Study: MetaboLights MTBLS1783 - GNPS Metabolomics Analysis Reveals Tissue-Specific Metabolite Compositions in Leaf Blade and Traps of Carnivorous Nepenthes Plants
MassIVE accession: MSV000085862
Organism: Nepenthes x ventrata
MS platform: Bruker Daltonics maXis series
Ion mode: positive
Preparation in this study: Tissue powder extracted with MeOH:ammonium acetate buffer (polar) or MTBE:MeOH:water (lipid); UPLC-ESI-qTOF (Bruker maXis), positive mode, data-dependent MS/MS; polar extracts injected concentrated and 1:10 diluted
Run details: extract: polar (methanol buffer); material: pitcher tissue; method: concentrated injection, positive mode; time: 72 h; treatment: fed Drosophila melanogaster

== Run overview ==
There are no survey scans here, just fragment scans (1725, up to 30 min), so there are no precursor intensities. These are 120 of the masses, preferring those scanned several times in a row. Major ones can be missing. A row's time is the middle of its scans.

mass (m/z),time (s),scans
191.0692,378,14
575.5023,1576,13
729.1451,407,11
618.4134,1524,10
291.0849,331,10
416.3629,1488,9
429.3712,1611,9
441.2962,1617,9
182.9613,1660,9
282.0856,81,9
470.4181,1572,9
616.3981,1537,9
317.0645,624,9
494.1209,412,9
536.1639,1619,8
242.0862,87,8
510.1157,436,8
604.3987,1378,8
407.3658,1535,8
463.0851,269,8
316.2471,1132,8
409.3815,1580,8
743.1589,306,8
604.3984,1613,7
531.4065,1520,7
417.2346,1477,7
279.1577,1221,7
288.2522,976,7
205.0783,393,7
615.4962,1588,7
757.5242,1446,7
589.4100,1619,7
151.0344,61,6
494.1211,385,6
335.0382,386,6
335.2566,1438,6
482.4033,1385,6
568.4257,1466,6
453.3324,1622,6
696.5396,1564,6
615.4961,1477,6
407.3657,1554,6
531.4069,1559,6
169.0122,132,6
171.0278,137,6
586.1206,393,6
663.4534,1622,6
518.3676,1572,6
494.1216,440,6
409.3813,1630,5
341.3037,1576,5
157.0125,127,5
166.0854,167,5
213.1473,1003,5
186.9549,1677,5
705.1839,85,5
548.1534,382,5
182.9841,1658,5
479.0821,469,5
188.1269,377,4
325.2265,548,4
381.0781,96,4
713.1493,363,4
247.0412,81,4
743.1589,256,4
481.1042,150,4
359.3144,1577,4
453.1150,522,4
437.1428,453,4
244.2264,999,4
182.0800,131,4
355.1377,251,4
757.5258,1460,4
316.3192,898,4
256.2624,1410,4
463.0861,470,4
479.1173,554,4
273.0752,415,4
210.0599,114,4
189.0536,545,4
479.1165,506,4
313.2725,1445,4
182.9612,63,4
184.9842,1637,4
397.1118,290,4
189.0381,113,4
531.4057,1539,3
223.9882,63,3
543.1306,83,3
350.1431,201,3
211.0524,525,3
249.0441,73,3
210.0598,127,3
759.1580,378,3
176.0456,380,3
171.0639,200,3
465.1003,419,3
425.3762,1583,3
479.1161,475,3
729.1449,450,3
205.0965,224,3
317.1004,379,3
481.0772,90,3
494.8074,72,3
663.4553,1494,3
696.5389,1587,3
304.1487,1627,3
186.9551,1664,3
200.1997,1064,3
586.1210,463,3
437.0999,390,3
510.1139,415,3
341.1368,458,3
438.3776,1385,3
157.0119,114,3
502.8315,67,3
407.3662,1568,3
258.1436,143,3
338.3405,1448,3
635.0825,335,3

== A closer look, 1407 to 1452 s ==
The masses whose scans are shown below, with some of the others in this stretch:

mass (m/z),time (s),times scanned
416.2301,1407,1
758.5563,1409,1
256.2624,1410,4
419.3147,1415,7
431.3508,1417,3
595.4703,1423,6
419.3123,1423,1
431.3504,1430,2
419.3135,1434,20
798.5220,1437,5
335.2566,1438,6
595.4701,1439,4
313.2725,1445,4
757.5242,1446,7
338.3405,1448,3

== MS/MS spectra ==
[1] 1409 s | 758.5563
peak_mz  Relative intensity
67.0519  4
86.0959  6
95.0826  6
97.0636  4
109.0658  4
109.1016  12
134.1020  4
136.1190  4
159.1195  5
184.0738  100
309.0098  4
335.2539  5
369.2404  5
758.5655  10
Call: Fragments with one fitting formula: 109.1016 C8H13+, 86.0959 C5H12N+. Formula: undetermined. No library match.

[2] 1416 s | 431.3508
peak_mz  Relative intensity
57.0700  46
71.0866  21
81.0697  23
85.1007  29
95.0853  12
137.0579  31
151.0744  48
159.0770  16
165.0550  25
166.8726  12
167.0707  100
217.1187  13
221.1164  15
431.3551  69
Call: Fragments with one fitting formula: 95.0853 C7H11+, 85.1007 C6H13+, 81.0697 C6H9+, 57.0700 C4H9+. Formula: undetermined. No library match.

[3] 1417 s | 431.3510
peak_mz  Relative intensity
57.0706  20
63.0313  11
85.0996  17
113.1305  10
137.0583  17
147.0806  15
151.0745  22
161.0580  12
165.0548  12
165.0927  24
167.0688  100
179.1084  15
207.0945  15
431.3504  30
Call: The ion is C28H47O3+. This scan alone may not settle the call.

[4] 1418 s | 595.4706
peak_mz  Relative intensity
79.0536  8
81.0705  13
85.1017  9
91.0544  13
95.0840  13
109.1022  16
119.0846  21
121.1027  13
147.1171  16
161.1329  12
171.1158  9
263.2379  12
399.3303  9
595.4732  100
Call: The ion is C39H63O4+. This scan alone may not settle the call.

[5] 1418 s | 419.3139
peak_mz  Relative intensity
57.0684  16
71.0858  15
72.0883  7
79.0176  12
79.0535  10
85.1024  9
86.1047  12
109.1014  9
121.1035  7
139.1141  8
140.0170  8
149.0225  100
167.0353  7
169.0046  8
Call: Ion C26H43O4+, likely [M+H]+ of C26H42O4; structure open. Likely class: Benzene and substituted derivatives.
Ranked candidates for C26H42O4 [M+H]+:
  Diisononyl phthalate, CC(C)CCCCCCOC(=O)c1ccccc1C(=O)OCCCCCCC(C)C, p=0.10
  Maxacalcitol, C=C1C(=CC=C2CCCC3(C)C2CCC3C(C)OCCC(C)(C)O)CC(O)CC1O, p=0.09
  bis(4,5-dimethylheptyl) benzene-1,2-dicarboxylate, CCC(C)C(C)CCCOC(=O)c1ccccc1C(=O)OCCCC(C)C(C)CC, p=0.06
  CC(C)CCCCCCCCCCCCOC(=O)c1ccccc1C(=O)OC(C)C, p=0.05
  2-(15-methylheptadecoxycarbonyl)benzoic acid, CCC(C)CCCCCCCCCCCCCCOC(=O)c1ccccc1C(=O)O, p=0.04
  other, p=0.66
Peak formulas, by exact mass:
  71.0858 C5H11+
  79.0176 C5H3O+
  79.0535 C6H7+
  109.1014 C8H13+
  149.0225 C8H5O3+

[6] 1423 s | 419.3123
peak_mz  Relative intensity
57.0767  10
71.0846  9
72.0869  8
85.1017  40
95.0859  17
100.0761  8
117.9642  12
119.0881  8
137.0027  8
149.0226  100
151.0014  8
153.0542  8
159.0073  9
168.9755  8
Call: Tentative composition C26H43O4+. Likely class: Benzene and substituted derivatives.
Ranked candidates for C26H42O4 [M+H]+:
  Diisononyl phthalate, CC(C)CCCCCCOC(=O)c1ccccc1C(=O)OCCCCCCC(C)C, p=0.07
  Octyl decyl phthalate, CCCCCCCCCCOC(=O)c1ccccc1C(=O)OCCCCCCCC, p=0.04
  CCCC(C)CC(C)COC(=O)c1ccccc1C(=O)OCCCC(C)CC(C)C, p=0.04
  Dinonyl phthalate, CCCCCCCCCOC(=O)c1ccccc1C(=O)OCCCCCCCCC, p=0.04
  CC(C)CCCCCCCCCCCOC(=O)c1ccccc1C(=O)OCC(C)C, p=0.03
  other, p=0.78
Peak formulas, by exact mass:
  71.0846 C5H11+
  85.1017 C6H13+
  95.0859 C7H11+
  149.0226 C8H5O3+
  153.0542 C8H9O3+

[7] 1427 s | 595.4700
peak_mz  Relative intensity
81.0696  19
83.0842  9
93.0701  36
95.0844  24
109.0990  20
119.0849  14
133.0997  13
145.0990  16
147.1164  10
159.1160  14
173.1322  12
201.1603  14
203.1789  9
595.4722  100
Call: The ion is C39H63O4+.

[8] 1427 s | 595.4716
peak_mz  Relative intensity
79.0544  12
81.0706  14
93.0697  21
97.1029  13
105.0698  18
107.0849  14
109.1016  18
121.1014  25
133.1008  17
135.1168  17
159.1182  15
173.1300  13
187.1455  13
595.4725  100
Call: The ion is C39H63O4+. This scan alone may not settle the call.

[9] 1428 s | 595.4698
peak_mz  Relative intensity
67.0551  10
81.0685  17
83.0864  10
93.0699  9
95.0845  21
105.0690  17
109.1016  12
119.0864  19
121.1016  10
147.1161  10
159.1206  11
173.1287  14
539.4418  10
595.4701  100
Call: The ion is C39H63O4+.

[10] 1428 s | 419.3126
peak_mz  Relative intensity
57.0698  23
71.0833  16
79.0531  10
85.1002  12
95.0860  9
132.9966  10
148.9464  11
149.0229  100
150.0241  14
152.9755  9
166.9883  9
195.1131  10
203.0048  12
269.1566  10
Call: Ion C26H43O4+, likely [M+H]+ of C26H42O4; structure open.
Peak formulas, by exact mass:
  57.0698 C4H9+
  79.0531 C6H7+
  85.1002 C6H13+
  95.0860 C7H11+
  149.0229 C8H5O3+

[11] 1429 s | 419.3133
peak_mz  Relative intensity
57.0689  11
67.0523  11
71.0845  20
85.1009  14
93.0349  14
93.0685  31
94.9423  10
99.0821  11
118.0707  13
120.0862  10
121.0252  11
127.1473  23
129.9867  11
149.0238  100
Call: Tentatively Diisononyl phthalate, CC(C)CCCCCCOC(=O)c1ccccc1C(=O)OCCCCCCC(C)C or a related isomer (C26H42O4, [M+H]+). Likely class: Benzene and substituted derivatives.
Ranked candidates for C26H42O4 [M+H]+:
  Diisononyl phthalate, CC(C)CCCCCCOC(=O)c1ccccc1C(=O)OCCCCCCC(C)C, p=0.07
  Octyl decyl phthalate, CCCCCCCCCCOC(=O)c1ccccc1C(=O)OCCCCCCCC, p=0.06
  Dinonyl phthalate, CCCCCCCCCOC(=O)c1ccccc1C(=O)OCCCCCCCCC, p=0.04
  bis(4,5-dimethylheptyl) benzene-1,2-dicarboxylate, CCC(C)C(C)CCCOC(=O)c1ccccc1C(=O)OCCCC(C)C(C)CC, p=0.04
  bis(4,6-dimethylheptyl) benzene-1,2-dicarboxylate, CC(C)CC(C)CCCOC(=O)c1ccccc1C(=O)OCCCC(C)CC(C)C, p=0.03
  other, p=0.76
Peak formulas, by exact mass:
  57.0689 C4H9+
  71.0845 C5H11+
  85.1009 C6H13+
  127.1473 C9H19+
  149.0238 C8H5O3+

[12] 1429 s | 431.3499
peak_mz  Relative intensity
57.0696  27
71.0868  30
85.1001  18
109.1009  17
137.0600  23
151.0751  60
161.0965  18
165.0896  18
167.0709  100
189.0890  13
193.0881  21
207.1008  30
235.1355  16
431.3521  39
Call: Tentative composition C28H47O3+.
Peak formulas, by exact mass:
  57.0696 C4H9+
  85.1001 C6H13+
  109.1009 C8H13+
  137.0600 C8H9O2+
  151.0751 C9H11O2+
  161.0965 C11H13O+
  167.0709 C9H11O3+
  207.1008 C12H15O3+
  431.3521 precursor

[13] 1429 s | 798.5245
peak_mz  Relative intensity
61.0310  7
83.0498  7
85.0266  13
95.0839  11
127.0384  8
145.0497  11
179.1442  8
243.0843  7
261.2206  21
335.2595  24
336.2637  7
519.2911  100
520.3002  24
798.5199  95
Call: Tentative composition C43H77NO10P+. This scan alone may not settle the call.

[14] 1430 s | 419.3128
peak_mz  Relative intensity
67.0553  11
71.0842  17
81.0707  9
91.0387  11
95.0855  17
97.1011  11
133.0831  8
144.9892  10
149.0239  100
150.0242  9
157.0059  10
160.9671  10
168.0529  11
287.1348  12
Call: Tentative composition C26H43O4+. Likely class: Benzene and substituted derivatives.
Peak formulas, by exact mass:
  91.0387 C3H7O3+
  95.0855 C7H11+
  97.1011 C7H13+
  149.0239 C8H5O3+

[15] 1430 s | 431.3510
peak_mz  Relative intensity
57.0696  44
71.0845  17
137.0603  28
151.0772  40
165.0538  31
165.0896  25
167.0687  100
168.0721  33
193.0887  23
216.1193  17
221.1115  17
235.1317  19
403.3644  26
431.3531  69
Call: The ion is C28H47O3+. This scan alone may not settle the call.

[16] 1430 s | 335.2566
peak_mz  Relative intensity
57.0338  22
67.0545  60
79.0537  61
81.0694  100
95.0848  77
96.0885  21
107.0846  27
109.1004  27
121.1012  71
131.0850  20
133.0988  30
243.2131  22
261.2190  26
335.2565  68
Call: Tentatively the lipid MG 18:3 (C21H36O4, [M+H-H2O]+).
Peak formulas, by exact mass:
  57.0338 C3H5O+
  67.0545 C5H7+
  79.0537 C6H7+
  81.0694 C6H9+
  95.0848 C7H11+
  107.0846 C8H11+
  109.1004 C8H13+
  121.1012 C9H13+
  131.0850 C10H11+
  335.2565 precursor

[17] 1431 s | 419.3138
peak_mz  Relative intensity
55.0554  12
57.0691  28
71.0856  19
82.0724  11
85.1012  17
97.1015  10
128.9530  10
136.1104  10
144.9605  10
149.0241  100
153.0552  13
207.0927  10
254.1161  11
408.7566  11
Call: Ion C26H43O4+, likely [M+H]+ of C26H42O4; structure open.

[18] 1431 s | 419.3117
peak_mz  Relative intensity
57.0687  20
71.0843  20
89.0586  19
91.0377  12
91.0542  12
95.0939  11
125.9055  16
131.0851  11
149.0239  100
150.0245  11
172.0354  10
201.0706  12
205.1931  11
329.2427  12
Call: The ion is C26H43O4+. This scan alone may not settle the call.
Ranked candidates for C26H42O4 [M+H]+:
  Diisononyl phthalate, CC(C)CCCCCCOC(=O)c1ccccc1C(=O)OCCCCCCC(C)C, p=0.09
  Octyl decyl phthalate, CCCCCCCCCCOC(=O)c1ccccc1C(=O)OCCCCCCCC, p=0.06
  Dinonyl phthalate, CCCCCCCCCOC(=O)c1ccccc1C(=O)OCCCCCCCCC, p=0.03
  other, p=0.82
Peak formulas, by exact mass:
  91.0542 C7H7+
  131.0851 C10H11+
  149.0239 C8H5O3+

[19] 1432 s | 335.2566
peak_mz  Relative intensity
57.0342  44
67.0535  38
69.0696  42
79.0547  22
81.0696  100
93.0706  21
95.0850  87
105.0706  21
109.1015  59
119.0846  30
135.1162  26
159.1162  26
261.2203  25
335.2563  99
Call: Tentatively the lipid MG 18:3 (C21H36O4, [M+H-H2O]+).
Peak formulas, by exact mass:
  57.0342 C3H5O+
  67.0535 C5H7+
  69.0696 C5H9+
  79.0547 C6H7+
  81.0696 C6H9+
  93.0706 C7H9+
  95.0850 C7H11+
  109.1015 C8H13+
  119.0846 C9H11+
  135.1162 C10H15+
  159.1162 C12H15+
  261.2203 C18H29O+ (C3H6O2 lost)
  335.2563 precursor

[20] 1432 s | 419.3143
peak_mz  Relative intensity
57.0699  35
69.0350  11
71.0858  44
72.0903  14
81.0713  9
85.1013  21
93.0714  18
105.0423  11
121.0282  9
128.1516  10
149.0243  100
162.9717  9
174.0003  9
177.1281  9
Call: Ion C26H43O4+, likely [M+H]+ of C26H42O4; structure open.

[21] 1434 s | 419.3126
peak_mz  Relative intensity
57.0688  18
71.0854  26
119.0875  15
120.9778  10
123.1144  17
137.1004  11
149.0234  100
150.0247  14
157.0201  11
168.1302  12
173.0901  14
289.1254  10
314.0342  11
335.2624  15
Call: Ion C26H43O4+, likely [M+H]+ of C26H42O4; structure open.
Ranked candidates for C26H42O4 [M+H]+:
  Diisononyl phthalate, CC(C)CCCCCCOC(=O)c1ccccc1C(=O)OCCCCCCC(C)C, p=0.26
  Octyl decyl phthalate, CCCCCCCCCCOC(=O)c1ccccc1C(=O)OCCCCCCCC, p=0.04
  other, p=0.70
Peak formulas, by exact mass:
  57.0688 C4H9+
  71.0854 C5H11+
  149.0234 C8H5O3+

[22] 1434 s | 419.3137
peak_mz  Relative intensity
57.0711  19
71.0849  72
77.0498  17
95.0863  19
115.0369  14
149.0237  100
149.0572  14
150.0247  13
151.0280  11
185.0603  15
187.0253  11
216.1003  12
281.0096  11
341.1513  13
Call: Ion C26H43O4+, likely [M+H]+ of C26H42O4; structure open. Likely class: Benzene and substituted derivatives.
Ranked candidates for C26H42O4 [M+H]+:
  Maxacalcitol, C=C1C(=CC=C2CCCC3(C)C2CCC3C(C)OCCC(C)(C)O)CC(O)CC1O, p=0.10
  Diisononyl phthalate, CC(C)CCCCCCOC(=O)c1ccccc1C(=O)OCCCCCCC(C)C, p=0.06
  Octyl decyl phthalate, CCCCCCCCCCOC(=O)c1ccccc1C(=O)OCCCCCCCC, p=0.04
  Bis(3,5,5-trimethylhexyl) phthalate, CC(CCOC(=O)c1ccccc1C(=O)OCCC(C)CC(C)(C)C)CC(C)(C)C, p=0.04
  other, p=0.76
Peak formulas, by exact mass:
  71.0849 C5H11+
  95.0863 C7H11+
  149.0237 C8H5O3+
  185.0603 C12H9O2+

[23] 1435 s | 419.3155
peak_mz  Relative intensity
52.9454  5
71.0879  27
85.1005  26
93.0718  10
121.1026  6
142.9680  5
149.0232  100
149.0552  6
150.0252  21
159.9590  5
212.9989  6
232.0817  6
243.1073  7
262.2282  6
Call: Ion C26H43O4+, likely [M+H]+ of C26H42O4; structure open. This scan alone may not settle the call.
Ranked candidates for C26H42O4 [M+H]+:
  Diisononyl phthalate, CC(C)CCCCCCOC(=O)c1ccccc1C(=O)OCCCCCCC(C)C, p=0.23
  Octyl decyl phthalate, CCCCCCCCCCOC(=O)c1ccccc1C(=O)OCCCCCCCC, p=0.04
  Dinonyl phthalate, CCCCCCCCCOC(=O)c1ccccc1C(=O)OCCCCCCCCC, p=0.03
  other, p=0.70
Peak formulas, by exact mass:
  85.1005 C6H13+
  149.0232 C8H5O3+

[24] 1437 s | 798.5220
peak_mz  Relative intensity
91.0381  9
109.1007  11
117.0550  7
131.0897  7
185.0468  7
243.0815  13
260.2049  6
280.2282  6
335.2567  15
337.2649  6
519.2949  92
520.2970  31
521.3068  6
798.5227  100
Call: Tentative composition C43H77NO10P+. This scan alone may not settle the call.

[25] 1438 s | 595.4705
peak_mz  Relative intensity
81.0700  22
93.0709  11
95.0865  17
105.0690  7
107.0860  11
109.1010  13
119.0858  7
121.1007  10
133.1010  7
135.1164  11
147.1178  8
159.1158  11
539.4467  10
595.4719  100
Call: Tentative composition C39H63O4+.
Peak formulas, by exact mass:
  81.0700 C6H9+
  105.0690 C8H9+
  107.0860 C8H11+
  109.1010 C8H13+
  119.0858 C9H11+
  121.1007 C9H13+
  133.1010 C10H13+
  135.1164 C10H15+
  159.1158 C12H15+
  539.4467 C36H59O3+ (C3H4O lost)
  595.4719 precursor

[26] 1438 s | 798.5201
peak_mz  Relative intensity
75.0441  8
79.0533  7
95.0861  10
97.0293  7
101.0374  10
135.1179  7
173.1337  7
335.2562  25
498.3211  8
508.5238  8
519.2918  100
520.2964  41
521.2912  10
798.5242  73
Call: Tentative composition C43H77NO10P+. This scan alone may not settle the call.

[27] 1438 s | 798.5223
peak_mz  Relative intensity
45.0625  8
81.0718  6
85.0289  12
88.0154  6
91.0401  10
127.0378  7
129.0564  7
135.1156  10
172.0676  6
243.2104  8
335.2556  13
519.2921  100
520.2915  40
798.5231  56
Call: Tentative composition C43H77NO10P+. This scan alone may not settle the call.

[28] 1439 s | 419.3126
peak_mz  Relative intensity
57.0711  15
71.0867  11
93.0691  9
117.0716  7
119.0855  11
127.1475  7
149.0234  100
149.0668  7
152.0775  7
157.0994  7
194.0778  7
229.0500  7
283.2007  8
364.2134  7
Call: Ion C26H43O4+, likely [M+H]+ of C26H42O4; structure open.
Ranked candidates for C26H42O4 [M+H]+:
  Diisononyl phthalate, CC(C)CCCCCCOC(=O)c1ccccc1C(=O)OCCCCCCC(C)C, p=0.26
  Dinonyl phthalate, CCCCCCCCCOC(=O)c1ccccc1C(=O)OCCCCCCCCC, p=0.04
  Octyl decyl phthalate, CCCCCCCCCCOC(=O)c1ccccc1C(=O)OCCCCCCCC, p=0.03
  other, p=0.67
Peak formulas, by exact mass:
  93.0691 C7H9+
  119.0855 C9H11+
  127.1475 C9H19+
  149.0234 C8H5O3+

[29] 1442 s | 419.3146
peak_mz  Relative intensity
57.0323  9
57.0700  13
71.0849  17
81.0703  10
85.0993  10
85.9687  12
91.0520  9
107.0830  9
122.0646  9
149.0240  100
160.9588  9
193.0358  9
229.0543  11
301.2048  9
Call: Ion C26H43O4+, likely [M+H]+ of C26H42O4; structure open.

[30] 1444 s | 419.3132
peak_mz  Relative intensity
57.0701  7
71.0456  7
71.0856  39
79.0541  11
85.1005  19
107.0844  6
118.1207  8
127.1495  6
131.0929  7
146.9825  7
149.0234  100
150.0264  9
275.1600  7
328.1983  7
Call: Ion C26H43O4+, likely [M+H]+ of C26H42O4; structure open.
Ranked candidates for C26H42O4 [M+H]+:
  Diisononyl phthalate, CC(C)CCCCCCOC(=O)c1ccccc1C(=O)OCCCCCCC(C)C, p=0.07
  Maxacalcitol, C=C1C(=CC=C2CCCC3(C)C2CCC3C(C)OCCC(C)(C)O)CC(O)CC1O, p=0.05
  bis(4,5,5-trimethylhexyl) benzene-1,2-dicarboxylate, CC(CCCOC(=O)c1ccccc1C(=O)OCCCC(C)C(C)(C)C)C(C)(C)C, p=0.03
  other, p=0.85
Peak formulas, by exact mass:
  57.0701 C4H9+
  71.0856 C5H11+
  79.0541 C6H7+
  85.1005 C6H13+
  107.0844 C8H11+
  149.0234 C8H5O3+

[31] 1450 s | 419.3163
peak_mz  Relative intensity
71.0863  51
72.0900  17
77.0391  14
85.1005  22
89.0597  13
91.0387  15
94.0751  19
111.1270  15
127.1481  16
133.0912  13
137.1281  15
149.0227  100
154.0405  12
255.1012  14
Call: Fragments with one fitting formula: 127.1481 C9H19+, 91.0387 C3H7O3+, 89.0597 C4H9O2+, 85.1005 C6H13+, 77.0391 C6H5+. Formula: undetermined. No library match.

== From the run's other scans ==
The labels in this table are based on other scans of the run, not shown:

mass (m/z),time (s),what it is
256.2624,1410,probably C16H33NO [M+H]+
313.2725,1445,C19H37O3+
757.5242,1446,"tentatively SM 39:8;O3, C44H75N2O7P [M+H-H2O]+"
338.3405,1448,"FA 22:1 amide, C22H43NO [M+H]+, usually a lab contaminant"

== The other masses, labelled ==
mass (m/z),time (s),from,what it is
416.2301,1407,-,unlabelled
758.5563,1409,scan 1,unlabelled
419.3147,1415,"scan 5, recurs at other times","probably C26H42O4 [M+H]+ (perhaps background, or a peak's tail)"
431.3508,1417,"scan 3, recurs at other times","probably C28H47O3+ (perhaps background, or a peak's tail)"
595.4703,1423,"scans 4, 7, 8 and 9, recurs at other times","probably C39H63O4+ (perhaps background, or a peak's tail)"
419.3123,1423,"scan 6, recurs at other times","tentatively C26H43O4+ (perhaps background, or a peak's tail)"
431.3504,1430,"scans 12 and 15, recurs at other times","tentatively C28H47O3+ (perhaps background, or a peak's tail)"
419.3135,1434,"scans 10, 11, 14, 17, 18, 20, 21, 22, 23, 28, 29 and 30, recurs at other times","tentatively Diisononyl phthalate or an isomer, C26H42O4 [M+H]+, usually a lab contaminant (perhaps background, or a peak's tail)"
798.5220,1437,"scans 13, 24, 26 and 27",tentatively C43H77NO10P+
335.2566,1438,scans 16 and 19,"tentatively MG 18:3, C21H36O4 [M+H-H2O]+"
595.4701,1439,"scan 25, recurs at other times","tentatively C39H63O4+ (perhaps background, or a peak's tail)"